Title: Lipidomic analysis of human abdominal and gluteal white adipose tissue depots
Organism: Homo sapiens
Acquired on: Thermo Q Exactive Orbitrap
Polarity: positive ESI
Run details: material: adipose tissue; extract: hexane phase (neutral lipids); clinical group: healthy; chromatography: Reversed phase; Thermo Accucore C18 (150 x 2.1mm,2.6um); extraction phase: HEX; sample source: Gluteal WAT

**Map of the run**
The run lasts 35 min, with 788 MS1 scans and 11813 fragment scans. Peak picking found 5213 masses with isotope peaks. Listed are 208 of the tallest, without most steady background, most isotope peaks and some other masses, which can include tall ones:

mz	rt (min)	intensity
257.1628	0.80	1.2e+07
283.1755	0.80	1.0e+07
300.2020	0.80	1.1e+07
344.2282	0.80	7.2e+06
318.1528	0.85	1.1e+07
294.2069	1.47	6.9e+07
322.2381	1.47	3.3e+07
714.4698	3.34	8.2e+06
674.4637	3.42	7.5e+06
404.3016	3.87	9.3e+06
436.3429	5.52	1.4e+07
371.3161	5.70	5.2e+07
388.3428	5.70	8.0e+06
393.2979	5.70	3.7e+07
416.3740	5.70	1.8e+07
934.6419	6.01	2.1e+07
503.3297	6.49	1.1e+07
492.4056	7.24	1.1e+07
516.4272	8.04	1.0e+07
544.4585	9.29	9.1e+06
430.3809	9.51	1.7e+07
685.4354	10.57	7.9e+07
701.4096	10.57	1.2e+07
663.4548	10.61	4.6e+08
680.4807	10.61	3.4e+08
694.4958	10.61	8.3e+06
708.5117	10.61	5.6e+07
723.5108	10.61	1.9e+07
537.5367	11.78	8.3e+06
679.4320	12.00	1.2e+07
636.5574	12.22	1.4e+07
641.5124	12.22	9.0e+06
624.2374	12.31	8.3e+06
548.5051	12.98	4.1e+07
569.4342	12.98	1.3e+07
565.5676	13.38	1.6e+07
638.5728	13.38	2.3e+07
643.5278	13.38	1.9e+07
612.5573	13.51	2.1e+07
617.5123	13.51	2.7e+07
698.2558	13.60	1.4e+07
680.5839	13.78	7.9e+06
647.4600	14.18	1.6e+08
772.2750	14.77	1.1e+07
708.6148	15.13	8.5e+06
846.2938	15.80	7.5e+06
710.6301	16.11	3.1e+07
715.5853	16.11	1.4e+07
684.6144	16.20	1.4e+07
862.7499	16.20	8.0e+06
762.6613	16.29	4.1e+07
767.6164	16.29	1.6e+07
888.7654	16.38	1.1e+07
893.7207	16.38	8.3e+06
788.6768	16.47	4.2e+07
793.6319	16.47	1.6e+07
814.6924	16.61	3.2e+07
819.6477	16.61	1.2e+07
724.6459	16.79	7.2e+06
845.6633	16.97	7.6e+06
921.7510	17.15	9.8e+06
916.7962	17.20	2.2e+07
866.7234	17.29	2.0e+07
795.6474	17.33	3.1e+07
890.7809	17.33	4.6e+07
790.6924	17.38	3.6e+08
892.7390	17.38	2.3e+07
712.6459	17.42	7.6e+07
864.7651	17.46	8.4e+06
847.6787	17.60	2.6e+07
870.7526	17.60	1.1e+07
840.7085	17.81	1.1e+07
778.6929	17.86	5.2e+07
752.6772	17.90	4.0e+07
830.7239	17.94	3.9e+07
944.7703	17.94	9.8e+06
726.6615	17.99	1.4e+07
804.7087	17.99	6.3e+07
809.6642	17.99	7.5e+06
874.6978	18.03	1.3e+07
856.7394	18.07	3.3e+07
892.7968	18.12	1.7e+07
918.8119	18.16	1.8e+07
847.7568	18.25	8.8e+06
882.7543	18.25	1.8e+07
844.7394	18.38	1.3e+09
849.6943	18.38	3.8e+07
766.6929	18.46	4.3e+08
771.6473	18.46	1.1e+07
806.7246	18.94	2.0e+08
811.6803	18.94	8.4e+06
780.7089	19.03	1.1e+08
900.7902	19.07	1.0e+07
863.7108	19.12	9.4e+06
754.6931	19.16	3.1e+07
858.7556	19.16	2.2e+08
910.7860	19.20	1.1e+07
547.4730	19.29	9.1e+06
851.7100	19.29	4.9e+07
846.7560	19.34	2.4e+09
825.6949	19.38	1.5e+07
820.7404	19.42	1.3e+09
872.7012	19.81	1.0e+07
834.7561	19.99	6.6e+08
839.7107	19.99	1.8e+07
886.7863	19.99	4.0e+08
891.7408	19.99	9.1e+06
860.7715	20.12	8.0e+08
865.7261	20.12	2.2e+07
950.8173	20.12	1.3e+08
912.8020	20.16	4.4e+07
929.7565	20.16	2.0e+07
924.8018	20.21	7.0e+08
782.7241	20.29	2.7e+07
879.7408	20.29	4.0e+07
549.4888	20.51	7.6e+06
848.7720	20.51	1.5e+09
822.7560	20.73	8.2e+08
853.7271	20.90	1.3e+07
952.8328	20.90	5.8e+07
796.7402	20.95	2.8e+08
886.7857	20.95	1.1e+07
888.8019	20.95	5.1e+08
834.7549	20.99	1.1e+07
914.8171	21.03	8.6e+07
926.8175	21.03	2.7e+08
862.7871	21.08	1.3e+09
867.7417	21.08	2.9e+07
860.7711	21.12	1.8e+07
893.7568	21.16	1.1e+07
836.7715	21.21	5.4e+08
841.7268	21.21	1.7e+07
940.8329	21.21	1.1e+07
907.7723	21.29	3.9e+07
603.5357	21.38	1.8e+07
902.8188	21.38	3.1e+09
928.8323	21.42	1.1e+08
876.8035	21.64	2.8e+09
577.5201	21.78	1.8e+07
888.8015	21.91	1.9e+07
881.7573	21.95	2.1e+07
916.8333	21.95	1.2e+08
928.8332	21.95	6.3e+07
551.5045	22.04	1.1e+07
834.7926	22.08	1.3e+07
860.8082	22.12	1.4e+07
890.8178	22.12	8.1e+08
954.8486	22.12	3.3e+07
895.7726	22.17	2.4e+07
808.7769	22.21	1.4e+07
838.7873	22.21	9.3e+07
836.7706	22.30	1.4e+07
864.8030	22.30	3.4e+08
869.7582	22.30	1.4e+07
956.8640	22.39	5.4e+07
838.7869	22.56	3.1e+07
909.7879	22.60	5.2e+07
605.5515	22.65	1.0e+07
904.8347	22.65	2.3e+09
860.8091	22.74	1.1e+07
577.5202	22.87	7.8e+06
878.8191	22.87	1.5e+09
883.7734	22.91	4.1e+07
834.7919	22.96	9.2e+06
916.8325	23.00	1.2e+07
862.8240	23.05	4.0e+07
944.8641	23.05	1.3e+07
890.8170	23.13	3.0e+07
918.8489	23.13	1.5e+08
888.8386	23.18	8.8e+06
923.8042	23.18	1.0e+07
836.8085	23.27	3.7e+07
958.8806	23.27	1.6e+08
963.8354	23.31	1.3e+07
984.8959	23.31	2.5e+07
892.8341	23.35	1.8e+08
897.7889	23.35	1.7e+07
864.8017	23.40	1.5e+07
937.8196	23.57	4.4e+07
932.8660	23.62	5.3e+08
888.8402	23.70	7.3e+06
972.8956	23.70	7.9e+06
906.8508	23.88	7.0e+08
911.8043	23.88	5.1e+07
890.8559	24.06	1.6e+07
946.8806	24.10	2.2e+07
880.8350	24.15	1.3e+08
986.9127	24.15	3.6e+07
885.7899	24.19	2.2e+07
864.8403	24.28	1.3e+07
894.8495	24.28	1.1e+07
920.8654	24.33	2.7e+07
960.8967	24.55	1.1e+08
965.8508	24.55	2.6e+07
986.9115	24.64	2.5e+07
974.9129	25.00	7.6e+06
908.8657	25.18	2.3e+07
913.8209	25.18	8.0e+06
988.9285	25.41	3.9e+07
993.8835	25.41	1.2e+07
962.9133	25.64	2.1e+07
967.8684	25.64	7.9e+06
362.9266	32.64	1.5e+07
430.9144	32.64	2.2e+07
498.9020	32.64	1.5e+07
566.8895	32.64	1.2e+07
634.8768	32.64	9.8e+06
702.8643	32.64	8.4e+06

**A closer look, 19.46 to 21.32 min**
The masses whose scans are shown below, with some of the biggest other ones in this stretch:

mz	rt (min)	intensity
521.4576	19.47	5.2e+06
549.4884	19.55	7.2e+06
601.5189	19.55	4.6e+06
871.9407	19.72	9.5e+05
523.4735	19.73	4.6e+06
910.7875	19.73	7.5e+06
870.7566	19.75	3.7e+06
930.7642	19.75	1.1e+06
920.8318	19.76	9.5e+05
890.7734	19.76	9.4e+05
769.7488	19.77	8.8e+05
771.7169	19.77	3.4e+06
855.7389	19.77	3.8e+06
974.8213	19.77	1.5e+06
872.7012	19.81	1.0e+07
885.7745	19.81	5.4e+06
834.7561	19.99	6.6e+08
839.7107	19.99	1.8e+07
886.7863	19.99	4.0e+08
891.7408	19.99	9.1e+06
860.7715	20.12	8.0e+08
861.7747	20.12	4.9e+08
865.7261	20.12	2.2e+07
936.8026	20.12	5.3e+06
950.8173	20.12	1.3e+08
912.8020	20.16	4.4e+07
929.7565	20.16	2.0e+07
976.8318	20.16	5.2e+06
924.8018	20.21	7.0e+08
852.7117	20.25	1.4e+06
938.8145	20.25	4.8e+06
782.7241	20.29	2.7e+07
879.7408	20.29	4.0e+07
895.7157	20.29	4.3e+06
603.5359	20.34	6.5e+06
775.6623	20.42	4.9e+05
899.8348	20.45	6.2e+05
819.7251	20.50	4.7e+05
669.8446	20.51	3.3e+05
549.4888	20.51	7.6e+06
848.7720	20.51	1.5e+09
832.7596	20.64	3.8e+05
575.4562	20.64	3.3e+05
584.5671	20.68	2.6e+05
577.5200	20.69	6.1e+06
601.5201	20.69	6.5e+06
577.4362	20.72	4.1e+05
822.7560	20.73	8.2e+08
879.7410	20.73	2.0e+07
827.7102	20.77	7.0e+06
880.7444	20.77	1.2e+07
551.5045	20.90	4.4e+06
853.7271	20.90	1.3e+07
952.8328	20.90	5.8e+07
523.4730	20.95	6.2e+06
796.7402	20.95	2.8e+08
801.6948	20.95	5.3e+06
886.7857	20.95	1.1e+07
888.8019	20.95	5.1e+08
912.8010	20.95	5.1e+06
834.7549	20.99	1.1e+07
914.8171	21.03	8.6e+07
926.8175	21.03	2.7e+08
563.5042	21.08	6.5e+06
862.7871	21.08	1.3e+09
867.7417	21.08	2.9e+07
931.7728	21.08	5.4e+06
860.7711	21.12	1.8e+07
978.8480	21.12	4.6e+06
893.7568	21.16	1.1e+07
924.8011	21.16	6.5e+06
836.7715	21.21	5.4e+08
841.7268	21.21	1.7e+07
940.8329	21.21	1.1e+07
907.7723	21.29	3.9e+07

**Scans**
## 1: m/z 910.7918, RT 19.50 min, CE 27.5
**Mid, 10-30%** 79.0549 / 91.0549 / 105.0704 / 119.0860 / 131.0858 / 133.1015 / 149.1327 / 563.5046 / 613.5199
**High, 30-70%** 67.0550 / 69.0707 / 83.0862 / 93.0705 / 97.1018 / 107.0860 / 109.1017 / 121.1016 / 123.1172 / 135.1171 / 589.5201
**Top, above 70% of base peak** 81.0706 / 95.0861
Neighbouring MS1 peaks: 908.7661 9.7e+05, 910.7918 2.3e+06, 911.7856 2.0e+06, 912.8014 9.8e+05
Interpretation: Best ion formula, uncertain: C58H104NO6+.
Peak assignments: 613.5199: C40H69O4+ | 589.5201: C38H69O4+ | 563.5046: C36H67O4+ | 133.1015: C10H13+ | 131.0858: C10H11+ | 119.0860: C9H11+ | 109.1017: C8H13+ | 107.0860: C8H11+ | 105.0704: C8H9+ | 97.1018: C7H13+ | 95.0861: C7H11+ | 93.0705: C7H9+ | 91.0549: C7H7+ | 83.0862: C6H11+ | 81.0706: C6H9+ | 79.0549: C6H7+ | 69.0707: C5H9+ | 67.0550: C5H7+

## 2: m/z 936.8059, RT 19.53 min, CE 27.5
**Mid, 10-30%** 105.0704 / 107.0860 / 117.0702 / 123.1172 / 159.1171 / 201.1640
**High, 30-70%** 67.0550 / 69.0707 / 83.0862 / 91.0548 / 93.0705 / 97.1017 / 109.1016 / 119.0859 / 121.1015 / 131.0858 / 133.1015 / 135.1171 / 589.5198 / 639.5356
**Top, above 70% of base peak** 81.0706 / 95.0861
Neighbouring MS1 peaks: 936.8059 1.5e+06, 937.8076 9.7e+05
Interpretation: triacylglycerol; TG 57:7; C60H102O6; [M+NH4]+. Sum composition; the individual chains are not resolved.
Peak assignments: 639.5356: C42H71O4+ | 589.5198: C38H69O4+ | 201.1640: C15H21+ | 159.1171: C12H15+ | 133.1015: C10H13+ | 131.0858: C10H11+ | 119.0859: C9H11+ | 117.0702: C9H9+ | 109.1016: C8H13+ | 107.0860: C8H11+ | 105.0704: C8H9+ | 97.1017: C7H13+ | 95.0861: C7H11+ | 93.0705: C7H9+ | 91.0548: C7H7+ | 83.0862: C6H11+ | 81.0706: C6H9+ | 69.0707: C5H9+ | 67.0550: C5H7+

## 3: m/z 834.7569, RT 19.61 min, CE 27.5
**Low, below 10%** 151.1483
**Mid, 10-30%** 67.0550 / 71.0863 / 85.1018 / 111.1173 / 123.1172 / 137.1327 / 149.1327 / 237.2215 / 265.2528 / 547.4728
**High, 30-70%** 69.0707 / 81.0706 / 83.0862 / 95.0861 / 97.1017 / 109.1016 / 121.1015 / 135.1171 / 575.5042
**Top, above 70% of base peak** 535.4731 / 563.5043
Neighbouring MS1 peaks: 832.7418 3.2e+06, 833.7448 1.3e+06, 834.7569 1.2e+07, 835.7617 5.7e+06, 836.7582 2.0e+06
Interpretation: Lipid: TG 49:2 (C52H96O6, [M+NH4]+).
Peak assignments: 575.5042: C37H67O4+ | 563.5043: C36H67O4+ | 547.4728: C35H63O4+ | 535.4731: C34H63O4+ | 237.2215: C16H29O+ | 151.1483: C11H19+ | 137.1327: C10H17+ | 111.1173: C8H15+ | 109.1016: C8H13+ | 97.1017: C7H13+ | 95.0861: C7H11+ | 85.1018: C6H13+ | 83.0862: C6H11+ | 81.0706: C6H9+ | 71.0863: C5H11+ | 69.0707: C5H9+ | 67.0550: C5H7+

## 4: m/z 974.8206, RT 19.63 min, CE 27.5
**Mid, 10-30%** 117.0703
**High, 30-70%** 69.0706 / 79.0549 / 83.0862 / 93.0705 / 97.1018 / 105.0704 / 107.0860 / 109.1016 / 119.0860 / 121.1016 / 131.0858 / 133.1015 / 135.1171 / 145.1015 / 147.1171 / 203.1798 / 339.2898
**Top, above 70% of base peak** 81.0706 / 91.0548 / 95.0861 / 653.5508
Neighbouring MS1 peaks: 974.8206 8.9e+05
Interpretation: triacylglycerol; TG 60:9; C63H104O6; [M+NH4]+.
Peak assignments: 339.2898: C21H39O3+ | 203.1798: C15H23+ | 147.1171: C11H15+ | 145.1015: C11H13+ | 133.1015: C10H13+ | 131.0858: C10H11+ | 119.0860: C9H11+ | 117.0703: C9H9+ | 109.1016: C8H13+ | 107.0860: C8H11+ | 105.0704: C8H9+ | 97.1018: C7H13+ | 95.0861: C7H11+ | 93.0705: C7H9+ | 91.0548: C7H7+ | 83.0862: C6H11+ | 81.0706: C6H9+ | 79.0549: C6H7+ | 69.0706: C5H9+

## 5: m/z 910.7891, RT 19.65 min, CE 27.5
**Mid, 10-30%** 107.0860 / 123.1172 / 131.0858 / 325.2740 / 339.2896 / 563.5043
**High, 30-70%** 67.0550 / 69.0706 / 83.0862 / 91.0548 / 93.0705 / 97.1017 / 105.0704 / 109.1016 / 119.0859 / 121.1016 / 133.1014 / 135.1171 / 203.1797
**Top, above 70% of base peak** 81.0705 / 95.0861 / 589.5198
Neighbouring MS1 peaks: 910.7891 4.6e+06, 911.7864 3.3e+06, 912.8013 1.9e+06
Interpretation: triacylglycerol; TG 55:6; C58H100O6; [M+NH4]+.
Peak assignments: 589.5198: C38H69O4+ | 563.5043: C36H67O4+ | 203.1797: C15H23+ | 133.1014: C10H13+ | 131.0858: C10H11+ | 119.0859: C9H11+ | 109.1016: C8H13+ | 107.0860: C8H11+ | 105.0704: C8H9+ | 97.1017: C7H13+ | 95.0861: C7H11+ | 93.0705: C7H9+ | 91.0548: C7H7+ | 83.0862: C6H11+ | 81.0705: C6H9+ | 69.0706: C5H9+ | 67.0550: C5H7+

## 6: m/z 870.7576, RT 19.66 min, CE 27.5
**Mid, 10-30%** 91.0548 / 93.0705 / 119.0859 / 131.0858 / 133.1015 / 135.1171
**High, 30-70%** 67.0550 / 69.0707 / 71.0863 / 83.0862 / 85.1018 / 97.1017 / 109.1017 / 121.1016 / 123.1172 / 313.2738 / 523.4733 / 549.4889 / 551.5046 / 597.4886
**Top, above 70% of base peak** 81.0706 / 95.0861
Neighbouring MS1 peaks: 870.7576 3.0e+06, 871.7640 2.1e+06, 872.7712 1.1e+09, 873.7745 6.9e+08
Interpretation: Lipid: TG 52:5 (C55H96O6, [M+NH4]+).
Peak assignments: 597.4886: C39H65O4+ | 551.5046: C35H67O4+ | 549.4889: C35H65O4+ | 523.4733: C33H63O4+ | 133.1015: C10H13+ | 131.0858: C10H11+ | 119.0859: C9H11+ | 109.1017: C8H13+ | 97.1017: C7H13+ | 95.0861: C7H11+ | 93.0705: C7H9+ | 91.0548: C7H7+ | 85.1018: C6H13+ | 83.0862: C6H11+ | 81.0706: C6H9+ | 71.0863: C5H11+ | 69.0707: C5H9+ | 67.0550: C5H7+

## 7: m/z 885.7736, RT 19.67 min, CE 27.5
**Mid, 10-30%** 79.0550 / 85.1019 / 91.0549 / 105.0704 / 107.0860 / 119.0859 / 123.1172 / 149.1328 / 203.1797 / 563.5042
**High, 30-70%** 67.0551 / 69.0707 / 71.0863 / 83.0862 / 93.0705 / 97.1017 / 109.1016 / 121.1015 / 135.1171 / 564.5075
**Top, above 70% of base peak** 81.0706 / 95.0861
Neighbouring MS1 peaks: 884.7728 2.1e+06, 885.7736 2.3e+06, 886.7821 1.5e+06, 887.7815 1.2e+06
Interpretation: Best ion formula, uncertain: C56H102NO6+.

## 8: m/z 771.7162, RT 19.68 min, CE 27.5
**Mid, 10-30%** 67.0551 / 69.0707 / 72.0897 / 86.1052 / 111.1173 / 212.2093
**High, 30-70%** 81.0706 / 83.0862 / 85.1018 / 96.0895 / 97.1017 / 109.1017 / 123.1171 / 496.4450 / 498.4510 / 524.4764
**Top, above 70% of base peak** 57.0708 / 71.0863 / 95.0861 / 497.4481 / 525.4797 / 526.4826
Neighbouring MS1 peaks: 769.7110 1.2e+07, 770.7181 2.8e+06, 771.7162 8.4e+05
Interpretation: By mass alone: 111.1173 C8H15+, 109.1017 C8H13+, 97.1017 C7H13+, 95.0861 C7H11+, 85.1018 C6H13+, 83.0862 C6H11+, 81.0706 C6H9+, 71.0863 C5H11+, 69.0707 C5H9+, 67.0551 C5H7+, 57.0708 C4H9+. No formula scored well. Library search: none.

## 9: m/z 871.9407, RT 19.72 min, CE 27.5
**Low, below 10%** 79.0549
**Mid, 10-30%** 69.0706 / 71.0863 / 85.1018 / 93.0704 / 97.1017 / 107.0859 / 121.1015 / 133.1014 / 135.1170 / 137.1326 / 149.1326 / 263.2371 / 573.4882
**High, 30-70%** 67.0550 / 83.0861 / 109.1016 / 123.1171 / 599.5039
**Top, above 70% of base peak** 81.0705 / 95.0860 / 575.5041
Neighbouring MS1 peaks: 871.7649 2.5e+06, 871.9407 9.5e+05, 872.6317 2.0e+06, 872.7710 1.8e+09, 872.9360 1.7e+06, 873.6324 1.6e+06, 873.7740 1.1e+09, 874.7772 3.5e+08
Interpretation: By mass alone: 137.1326 C10H17+, 133.1014 C10H13+, 109.1016 C8H13+, 107.0859 C8H11+, 97.1017 C7H13+, 95.0860 C7H11+, 93.0704 C7H9+, 85.1018 C6H13+, 83.0861 C6H11+, 81.0705 C6H9+, 79.0549 C6H7+, 71.0863 C5H11+, 69.0706 C5H9+, 67.0550 C5H7+. No formula scored well. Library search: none. The spectrum may be mixed.

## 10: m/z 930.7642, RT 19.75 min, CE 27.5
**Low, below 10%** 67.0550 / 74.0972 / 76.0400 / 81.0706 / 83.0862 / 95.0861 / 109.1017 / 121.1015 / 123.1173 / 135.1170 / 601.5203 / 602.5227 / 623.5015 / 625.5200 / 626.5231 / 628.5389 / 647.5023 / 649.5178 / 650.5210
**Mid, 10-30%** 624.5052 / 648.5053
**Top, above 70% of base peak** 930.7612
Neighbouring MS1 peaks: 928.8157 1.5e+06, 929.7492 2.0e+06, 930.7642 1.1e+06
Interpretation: Best ion formula, uncertain: C59H102NaO6+. What was isolated is the M+1 isotope of that ion.

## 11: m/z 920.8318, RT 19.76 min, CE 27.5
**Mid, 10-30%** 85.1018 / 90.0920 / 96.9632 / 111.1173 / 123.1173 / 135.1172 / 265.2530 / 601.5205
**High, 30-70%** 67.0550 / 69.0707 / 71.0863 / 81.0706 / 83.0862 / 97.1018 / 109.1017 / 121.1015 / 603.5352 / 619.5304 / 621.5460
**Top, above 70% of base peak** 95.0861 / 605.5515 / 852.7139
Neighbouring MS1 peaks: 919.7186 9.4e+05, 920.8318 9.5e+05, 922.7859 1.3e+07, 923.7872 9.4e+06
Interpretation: Best ion formula, uncertain: C57H110NO7+. Class: Glycerolipids.
Peak assignments: 621.5460: C39H73O5+ | 619.5304: C39H71O5+ | 605.5515: C39H73O4+ | 265.2530: C18H33O+ | 111.1173: C8H15+ | 109.1017: C8H13+ | 97.1018: C7H13+ | 95.0861: C7H11+ | 85.1018: C6H13+ | 83.0862: C6H11+ | 81.0706: C6H9+ | 71.0863: C5H11+ | 69.0707: C5H9+ | 67.0550: C5H7+

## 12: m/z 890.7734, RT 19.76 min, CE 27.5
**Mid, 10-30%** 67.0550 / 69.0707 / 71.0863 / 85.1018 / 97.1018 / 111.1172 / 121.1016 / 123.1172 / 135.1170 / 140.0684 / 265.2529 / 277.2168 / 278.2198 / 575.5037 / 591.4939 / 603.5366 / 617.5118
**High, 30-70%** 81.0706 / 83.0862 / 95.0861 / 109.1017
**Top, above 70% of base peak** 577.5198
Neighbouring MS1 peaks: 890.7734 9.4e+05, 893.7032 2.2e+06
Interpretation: Best ion formula, uncertain: C55H102NO7+.

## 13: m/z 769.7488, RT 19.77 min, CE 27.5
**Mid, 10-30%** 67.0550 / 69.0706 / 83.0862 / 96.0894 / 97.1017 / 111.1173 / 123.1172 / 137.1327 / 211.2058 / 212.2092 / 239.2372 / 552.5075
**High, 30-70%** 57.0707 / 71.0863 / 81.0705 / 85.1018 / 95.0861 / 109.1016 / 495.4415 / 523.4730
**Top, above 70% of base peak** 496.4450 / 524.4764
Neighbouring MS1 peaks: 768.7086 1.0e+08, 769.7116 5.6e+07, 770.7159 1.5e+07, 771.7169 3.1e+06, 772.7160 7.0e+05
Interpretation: By mass alone: 137.1327 C10H17+, 111.1173 C8H15+, 109.1016 C8H13+, 97.1017 C7H13+, 95.0861 C7H11+, 85.1018 C6H13+, 83.0862 C6H11+, 81.0705 C6H9+, 71.0863 C5H11+, 69.0706 C5H9+, 67.0550 C5H7+, 57.0707 C4H9+. No formula scored well. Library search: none. The spectrum may be mixed.

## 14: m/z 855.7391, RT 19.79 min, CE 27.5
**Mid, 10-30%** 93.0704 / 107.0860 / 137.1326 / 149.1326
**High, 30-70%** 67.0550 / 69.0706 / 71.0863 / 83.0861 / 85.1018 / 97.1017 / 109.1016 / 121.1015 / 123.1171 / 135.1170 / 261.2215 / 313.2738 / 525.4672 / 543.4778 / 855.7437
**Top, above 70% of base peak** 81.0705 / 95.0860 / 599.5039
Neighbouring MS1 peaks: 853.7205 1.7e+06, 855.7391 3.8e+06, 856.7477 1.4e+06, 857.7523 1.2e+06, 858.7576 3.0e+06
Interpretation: By mass alone: 137.1326 C10H17+, 109.1016 C8H13+, 107.0860 C8H11+, 97.1017 C7H13+, 95.0860 C7H11+, 93.0704 C7H9+, 85.1018 C6H13+, 83.0861 C6H11+, 81.0705 C6H9+, 71.0863 C5H11+, 69.0706 C5H9+, 67.0550 C5H7+. No formula scored well. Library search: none.

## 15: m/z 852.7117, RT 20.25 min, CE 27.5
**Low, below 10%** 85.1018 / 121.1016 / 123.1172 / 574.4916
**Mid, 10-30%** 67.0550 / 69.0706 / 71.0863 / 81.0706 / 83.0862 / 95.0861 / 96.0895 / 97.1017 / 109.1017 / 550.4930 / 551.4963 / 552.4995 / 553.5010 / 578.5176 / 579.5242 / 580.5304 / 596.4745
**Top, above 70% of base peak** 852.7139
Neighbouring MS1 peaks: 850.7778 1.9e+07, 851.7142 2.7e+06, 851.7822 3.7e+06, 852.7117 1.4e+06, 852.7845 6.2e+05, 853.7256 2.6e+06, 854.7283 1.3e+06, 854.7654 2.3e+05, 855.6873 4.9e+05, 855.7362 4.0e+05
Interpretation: Best ion formula, uncertain: C53H96NaO6+.

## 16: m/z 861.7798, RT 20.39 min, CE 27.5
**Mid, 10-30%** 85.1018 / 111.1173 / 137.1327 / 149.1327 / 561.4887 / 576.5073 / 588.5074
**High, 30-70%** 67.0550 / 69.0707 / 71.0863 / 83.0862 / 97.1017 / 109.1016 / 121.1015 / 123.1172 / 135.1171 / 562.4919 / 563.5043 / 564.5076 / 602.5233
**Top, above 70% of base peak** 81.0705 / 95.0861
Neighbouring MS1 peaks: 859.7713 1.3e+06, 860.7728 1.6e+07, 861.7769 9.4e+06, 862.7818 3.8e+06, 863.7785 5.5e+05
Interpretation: By mass alone: 137.1327 C10H17+, 111.1173 C8H15+, 109.1016 C8H13+, 97.1017 C7H13+, 95.0861 C7H11+, 85.1018 C6H13+, 83.0862 C6H11+, 81.0705 C6H9+, 71.0863 C5H11+, 69.0707 C5H9+, 67.0550 C5H7+. No formula scored well. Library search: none.

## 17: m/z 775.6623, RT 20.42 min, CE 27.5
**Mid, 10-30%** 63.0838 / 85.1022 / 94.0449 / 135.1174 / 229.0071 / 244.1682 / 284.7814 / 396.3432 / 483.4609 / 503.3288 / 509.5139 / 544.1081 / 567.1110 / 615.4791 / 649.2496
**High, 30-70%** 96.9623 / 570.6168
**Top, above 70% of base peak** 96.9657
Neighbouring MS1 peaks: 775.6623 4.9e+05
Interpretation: By mass alone: 85.1022 C6H13+. No formula scored well. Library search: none.

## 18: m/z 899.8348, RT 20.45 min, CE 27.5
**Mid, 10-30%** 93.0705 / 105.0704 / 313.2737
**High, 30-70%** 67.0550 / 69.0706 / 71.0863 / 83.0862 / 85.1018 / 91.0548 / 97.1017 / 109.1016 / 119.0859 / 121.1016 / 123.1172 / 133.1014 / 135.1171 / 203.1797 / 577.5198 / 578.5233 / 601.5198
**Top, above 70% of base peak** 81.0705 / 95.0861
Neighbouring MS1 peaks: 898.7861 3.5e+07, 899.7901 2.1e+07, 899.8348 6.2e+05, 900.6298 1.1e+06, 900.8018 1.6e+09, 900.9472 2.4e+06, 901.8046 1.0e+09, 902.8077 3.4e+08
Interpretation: By mass alone: 133.1014 C10H13+, 119.0859 C9H11+, 109.1016 C8H13+, 105.0704 C8H9+, 97.1017 C7H13+, 95.0861 C7H11+, 93.0705 C7H9+, 91.0548 C7H7+, 85.1018 C6H13+, 83.0862 C6H11+, 81.0705 C6H9+, 71.0863 C5H11+, 69.0706 C5H9+, 67.0550 C5H7+. No formula scored well. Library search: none. The spectrum may be mixed.

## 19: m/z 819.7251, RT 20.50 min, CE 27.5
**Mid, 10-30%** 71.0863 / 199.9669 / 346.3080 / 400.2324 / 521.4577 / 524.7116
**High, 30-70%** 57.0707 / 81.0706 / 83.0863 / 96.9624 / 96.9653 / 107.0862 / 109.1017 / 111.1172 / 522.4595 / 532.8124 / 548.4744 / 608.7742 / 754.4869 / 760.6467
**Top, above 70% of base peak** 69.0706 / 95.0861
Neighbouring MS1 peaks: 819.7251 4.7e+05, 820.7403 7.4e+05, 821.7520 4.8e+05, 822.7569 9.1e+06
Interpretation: By mass alone: 111.1172 C8H15+, 109.1017 C8H13+, 107.0862 C8H11+, 95.0861 C7H11+, 83.0863 C6H11+, 81.0706 C6H9+, 71.0863 C5H11+, 69.0706 C5H9+, 57.0707 C4H9+. No formula scored well. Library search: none.

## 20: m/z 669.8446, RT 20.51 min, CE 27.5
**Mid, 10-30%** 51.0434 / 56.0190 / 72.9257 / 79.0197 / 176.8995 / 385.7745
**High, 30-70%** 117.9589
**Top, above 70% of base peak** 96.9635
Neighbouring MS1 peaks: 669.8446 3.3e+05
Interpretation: Likely inorganic or metal-containing ion.

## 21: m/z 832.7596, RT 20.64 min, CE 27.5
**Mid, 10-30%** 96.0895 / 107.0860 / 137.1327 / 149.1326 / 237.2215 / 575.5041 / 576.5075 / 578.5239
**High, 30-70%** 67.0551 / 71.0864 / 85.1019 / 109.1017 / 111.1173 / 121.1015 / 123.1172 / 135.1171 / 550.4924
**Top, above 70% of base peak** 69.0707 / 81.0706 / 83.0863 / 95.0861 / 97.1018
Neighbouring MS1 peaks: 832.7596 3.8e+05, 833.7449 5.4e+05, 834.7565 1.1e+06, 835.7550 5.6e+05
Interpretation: By mass alone: 137.1327 C10H17+, 111.1173 C8H15+, 109.1017 C8H13+, 107.0860 C8H11+, 97.1018 C7H13+, 95.0861 C7H11+, 85.1019 C6H13+, 83.0863 C6H11+, 81.0706 C6H9+, 71.0864 C5H11+, 69.0707 C5H9+, 67.0551 C5H7+. No formula scored well. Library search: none.

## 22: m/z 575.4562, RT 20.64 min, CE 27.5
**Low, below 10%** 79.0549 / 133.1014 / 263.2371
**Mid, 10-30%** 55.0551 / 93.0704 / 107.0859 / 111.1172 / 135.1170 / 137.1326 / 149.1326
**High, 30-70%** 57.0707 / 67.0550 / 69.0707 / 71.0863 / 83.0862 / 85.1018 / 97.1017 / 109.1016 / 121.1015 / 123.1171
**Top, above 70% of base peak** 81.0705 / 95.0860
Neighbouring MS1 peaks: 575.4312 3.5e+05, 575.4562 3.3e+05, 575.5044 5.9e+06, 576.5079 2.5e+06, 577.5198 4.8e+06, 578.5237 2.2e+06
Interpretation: By mass alone: 137.1326 C10H17+, 133.1014 C10H13+, 111.1172 C8H15+, 109.1016 C8H13+, 107.0859 C8H11+, 97.1017 C7H13+, 95.0860 C7H11+, 93.0704 C7H9+, 85.1018 C6H13+, 83.0862 C6H11+, 81.0705 C6H9+, 79.0549 C6H7+, 71.0863 C5H11+, 69.0707 C5H9+, 67.0550 C5H7+, 57.0707 C4H9+, 55.0551 C4H7+. No formula scored well. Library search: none. The spectrum may be mixed.

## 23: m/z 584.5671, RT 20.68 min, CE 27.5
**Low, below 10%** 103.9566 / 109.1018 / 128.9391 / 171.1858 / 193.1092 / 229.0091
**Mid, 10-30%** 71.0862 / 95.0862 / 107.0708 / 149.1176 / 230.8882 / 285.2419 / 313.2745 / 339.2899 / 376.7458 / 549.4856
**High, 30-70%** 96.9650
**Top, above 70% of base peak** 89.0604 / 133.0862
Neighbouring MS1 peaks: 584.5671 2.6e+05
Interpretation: By mass alone: 171.1858 C10H23N2+, 109.1018 C8H13+, 107.0708 C4H11O3+, 95.0862 C7H11+, 89.0604 C4H9O2+, 71.0862 C5H11+. No formula scored well. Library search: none.

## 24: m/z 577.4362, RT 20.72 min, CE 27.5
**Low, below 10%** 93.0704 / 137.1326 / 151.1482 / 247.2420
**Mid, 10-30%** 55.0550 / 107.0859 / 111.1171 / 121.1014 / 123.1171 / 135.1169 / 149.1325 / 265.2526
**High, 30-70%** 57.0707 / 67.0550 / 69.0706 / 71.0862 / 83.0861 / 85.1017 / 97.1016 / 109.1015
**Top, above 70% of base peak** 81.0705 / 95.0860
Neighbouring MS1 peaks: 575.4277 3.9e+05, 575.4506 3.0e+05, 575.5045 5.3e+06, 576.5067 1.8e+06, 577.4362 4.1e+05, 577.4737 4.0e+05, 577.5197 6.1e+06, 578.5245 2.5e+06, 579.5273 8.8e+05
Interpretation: By mass alone: 137.1326 C10H17+, 111.1171 C8H15+, 109.1015 C8H13+, 107.0859 C8H11+, 97.1016 C7H13+, 95.0860 C7H11+, 93.0704 C7H9+, 85.1017 C6H13+, 83.0861 C6H11+, 81.0705 C6H9+, 71.0862 C5H11+, 69.0706 C5H9+, 67.0550 C5H7+, 57.0707 C4H9+, 55.0550 C4H7+. Tentative formulas, best first: C37H57N2O3+ 0.14. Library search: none. The spectrum may be mixed.

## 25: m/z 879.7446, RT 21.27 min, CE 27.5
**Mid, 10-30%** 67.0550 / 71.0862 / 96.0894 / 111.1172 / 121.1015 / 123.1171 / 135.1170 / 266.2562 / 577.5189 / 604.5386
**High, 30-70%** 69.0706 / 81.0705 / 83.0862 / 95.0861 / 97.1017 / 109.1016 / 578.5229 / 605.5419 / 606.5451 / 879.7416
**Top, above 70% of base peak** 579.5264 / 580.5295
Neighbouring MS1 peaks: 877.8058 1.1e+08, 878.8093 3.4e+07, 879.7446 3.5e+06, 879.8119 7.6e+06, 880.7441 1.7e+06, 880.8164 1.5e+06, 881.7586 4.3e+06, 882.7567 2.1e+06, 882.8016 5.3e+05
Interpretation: Composition C55H100NaO6+; not identified further. This scan alone may not settle the call. The spectrum may be mixed.

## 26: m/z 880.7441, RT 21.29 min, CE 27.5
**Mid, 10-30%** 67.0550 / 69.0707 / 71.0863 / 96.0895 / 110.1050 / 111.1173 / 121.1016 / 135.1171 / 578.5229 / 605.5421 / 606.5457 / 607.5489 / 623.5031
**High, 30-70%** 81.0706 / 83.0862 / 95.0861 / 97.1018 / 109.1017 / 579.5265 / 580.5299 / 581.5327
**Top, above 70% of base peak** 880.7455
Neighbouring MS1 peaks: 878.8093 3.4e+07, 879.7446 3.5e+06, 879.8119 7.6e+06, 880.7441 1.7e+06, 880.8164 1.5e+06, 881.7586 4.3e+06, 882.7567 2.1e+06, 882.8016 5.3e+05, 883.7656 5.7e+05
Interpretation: Composition C55H100NaO6+; not identified further. Class: Glycerolipids. What was isolated is the M+1 isotope of that ion.

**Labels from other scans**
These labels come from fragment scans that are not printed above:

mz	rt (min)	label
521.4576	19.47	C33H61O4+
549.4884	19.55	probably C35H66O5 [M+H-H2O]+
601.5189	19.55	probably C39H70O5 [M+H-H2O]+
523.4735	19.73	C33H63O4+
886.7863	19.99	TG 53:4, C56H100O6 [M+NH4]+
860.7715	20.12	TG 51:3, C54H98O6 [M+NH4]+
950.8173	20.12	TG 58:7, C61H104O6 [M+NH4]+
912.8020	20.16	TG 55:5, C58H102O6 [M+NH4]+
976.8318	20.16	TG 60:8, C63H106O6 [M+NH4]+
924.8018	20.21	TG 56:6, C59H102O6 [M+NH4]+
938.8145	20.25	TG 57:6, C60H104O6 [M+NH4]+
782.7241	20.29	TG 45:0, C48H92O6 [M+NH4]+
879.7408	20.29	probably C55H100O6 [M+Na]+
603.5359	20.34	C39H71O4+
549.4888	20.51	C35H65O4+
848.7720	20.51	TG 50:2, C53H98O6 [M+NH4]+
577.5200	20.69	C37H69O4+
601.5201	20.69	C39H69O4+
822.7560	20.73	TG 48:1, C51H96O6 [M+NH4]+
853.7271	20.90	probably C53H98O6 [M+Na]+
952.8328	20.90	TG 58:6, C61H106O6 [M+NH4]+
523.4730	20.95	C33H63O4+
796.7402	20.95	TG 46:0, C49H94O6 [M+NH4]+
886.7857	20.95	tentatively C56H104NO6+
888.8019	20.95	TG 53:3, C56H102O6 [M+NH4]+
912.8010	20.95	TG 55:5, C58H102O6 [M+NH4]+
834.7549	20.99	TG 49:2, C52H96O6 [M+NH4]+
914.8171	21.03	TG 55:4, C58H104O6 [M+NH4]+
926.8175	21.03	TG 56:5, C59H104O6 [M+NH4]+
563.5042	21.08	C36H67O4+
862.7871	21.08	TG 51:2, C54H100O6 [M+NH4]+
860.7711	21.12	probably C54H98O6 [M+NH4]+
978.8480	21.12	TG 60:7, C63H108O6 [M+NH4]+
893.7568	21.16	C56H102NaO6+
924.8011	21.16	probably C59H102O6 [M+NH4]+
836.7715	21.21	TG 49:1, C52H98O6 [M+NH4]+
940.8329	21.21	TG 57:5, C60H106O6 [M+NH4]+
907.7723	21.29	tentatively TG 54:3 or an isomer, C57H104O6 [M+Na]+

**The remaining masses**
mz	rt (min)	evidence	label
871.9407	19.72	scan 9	unknown
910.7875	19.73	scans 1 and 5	TG 55:6, C58H100O6 [M+NH4]+
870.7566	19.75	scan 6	TG 52:5, C55H96O6 [M+NH4]+
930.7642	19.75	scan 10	perhaps an isotope peak of C59H102NaO6+
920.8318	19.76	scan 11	tentatively C57H110NO7+
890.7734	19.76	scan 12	perhaps an isotope peak of C55H102NO7+
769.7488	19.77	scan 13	unknown
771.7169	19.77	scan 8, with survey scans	probably an isotope peak of 768.7087
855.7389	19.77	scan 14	unknown
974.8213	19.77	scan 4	TG 60:9, C63H104O6 [M+NH4]+
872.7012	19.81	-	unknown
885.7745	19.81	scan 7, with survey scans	probably an isotope peak of 884.7717
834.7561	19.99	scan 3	TG 49:2, C52H96O6 [M+NH4]+
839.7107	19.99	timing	probably [M+Na]+ of the molecule that gives 834.7561 (TG 49:2)
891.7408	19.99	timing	probably [M+Na]+ of the molecule that gives 886.7863 (TG 53:4)
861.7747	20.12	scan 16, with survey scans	probably an isotope peak of 860.7715
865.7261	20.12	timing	probably [M+Na]+ of the molecule that gives 860.7715 (TG 51:3)
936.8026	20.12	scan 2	TG 57:7, C60H102O6 [M+NH4]+
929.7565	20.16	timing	probably [M+Na]+ of the molecule that gives 924.8018 (TG 56:6)
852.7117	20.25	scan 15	perhaps an isotope peak of C53H96NaO6+
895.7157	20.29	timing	probably [M+K]+ of the molecule that gives 879.7408 (C55H100O6)
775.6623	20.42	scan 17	unknown
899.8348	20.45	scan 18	unknown
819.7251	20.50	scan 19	unknown
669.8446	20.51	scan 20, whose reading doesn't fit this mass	unknown
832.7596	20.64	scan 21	unknown
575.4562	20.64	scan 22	unknown
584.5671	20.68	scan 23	unknown
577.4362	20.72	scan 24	unknown
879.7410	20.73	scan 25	probably C55H100NaO6+ (the spectrum may be mixed)
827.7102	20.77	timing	probably [M+Na]+ of the molecule that gives 822.7560 (TG 48:1)
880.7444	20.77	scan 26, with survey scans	probably an isotope peak of 879.7410
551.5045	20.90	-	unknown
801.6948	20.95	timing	probably [M+Na]+ of the molecule that gives 796.7402 (TG 46:0)
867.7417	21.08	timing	probably [M+Na]+ of the molecule that gives 862.7871 (TG 51:2)
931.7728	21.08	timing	probably [M+Na]+ of the molecule that gives 926.8175 (TG 56:5)
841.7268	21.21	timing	probably [M+Na]+ of the molecule that gives 836.7715 (TG 49:1)

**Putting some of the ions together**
- At 19.99 min, 2 masses probably come from one molecule, TG 49:2 (C52H96O6): 834.7561 [M+NH4]+ and 839.7107 [M+Na]+.
- At 19.99 min, 2 masses probably come from one molecule, TG 53:4 (C56H100O6): 886.7863 [M+NH4]+ and 891.7408 [M+Na]+.
- At 20.12 min, 2 masses probably come from one molecule, TG 51:3 (C54H98O6): 860.7715 [M+NH4]+ and 865.7261 [M+Na]+.
- At 20.21 min, 2 masses probably come from one molecule, TG 56:6 (C59H102O6): 924.8018 [M+NH4]+ and 929.7565 [M+Na]+.
- At 20.29 min, 2 masses probably come from one molecule, C55H100O6: 879.7408 [M+Na]+ and 895.7157 [M+K]+.
- At 20.73 min, 2 masses probably come from one molecule, TG 48:1 (C51H96O6): 822.7560 [M+NH4]+ and 827.7102 [M+Na]+.
- At 20.95 min, 2 masses probably come from one molecule, TG 46:0 (C49H94O6): 796.7402 [M+NH4]+ and 801.6948 [M+Na]+.
- At 21.03 min, 2 masses probably come from one molecule, TG 56:5 (C59H104O6): 926.8175 [M+NH4]+ and 931.7728 [M+Na]+.
- At 21.08 min, 2 masses probably come from one molecule, TG 51:2 (C54H100O6): 862.7871 [M+NH4]+ and 867.7417 [M+Na]+.
- At 21.21 min, 2 masses probably come from one molecule, TG 49:1 (C52H98O6): 836.7715 [M+NH4]+ and 841.7268 [M+Na]+.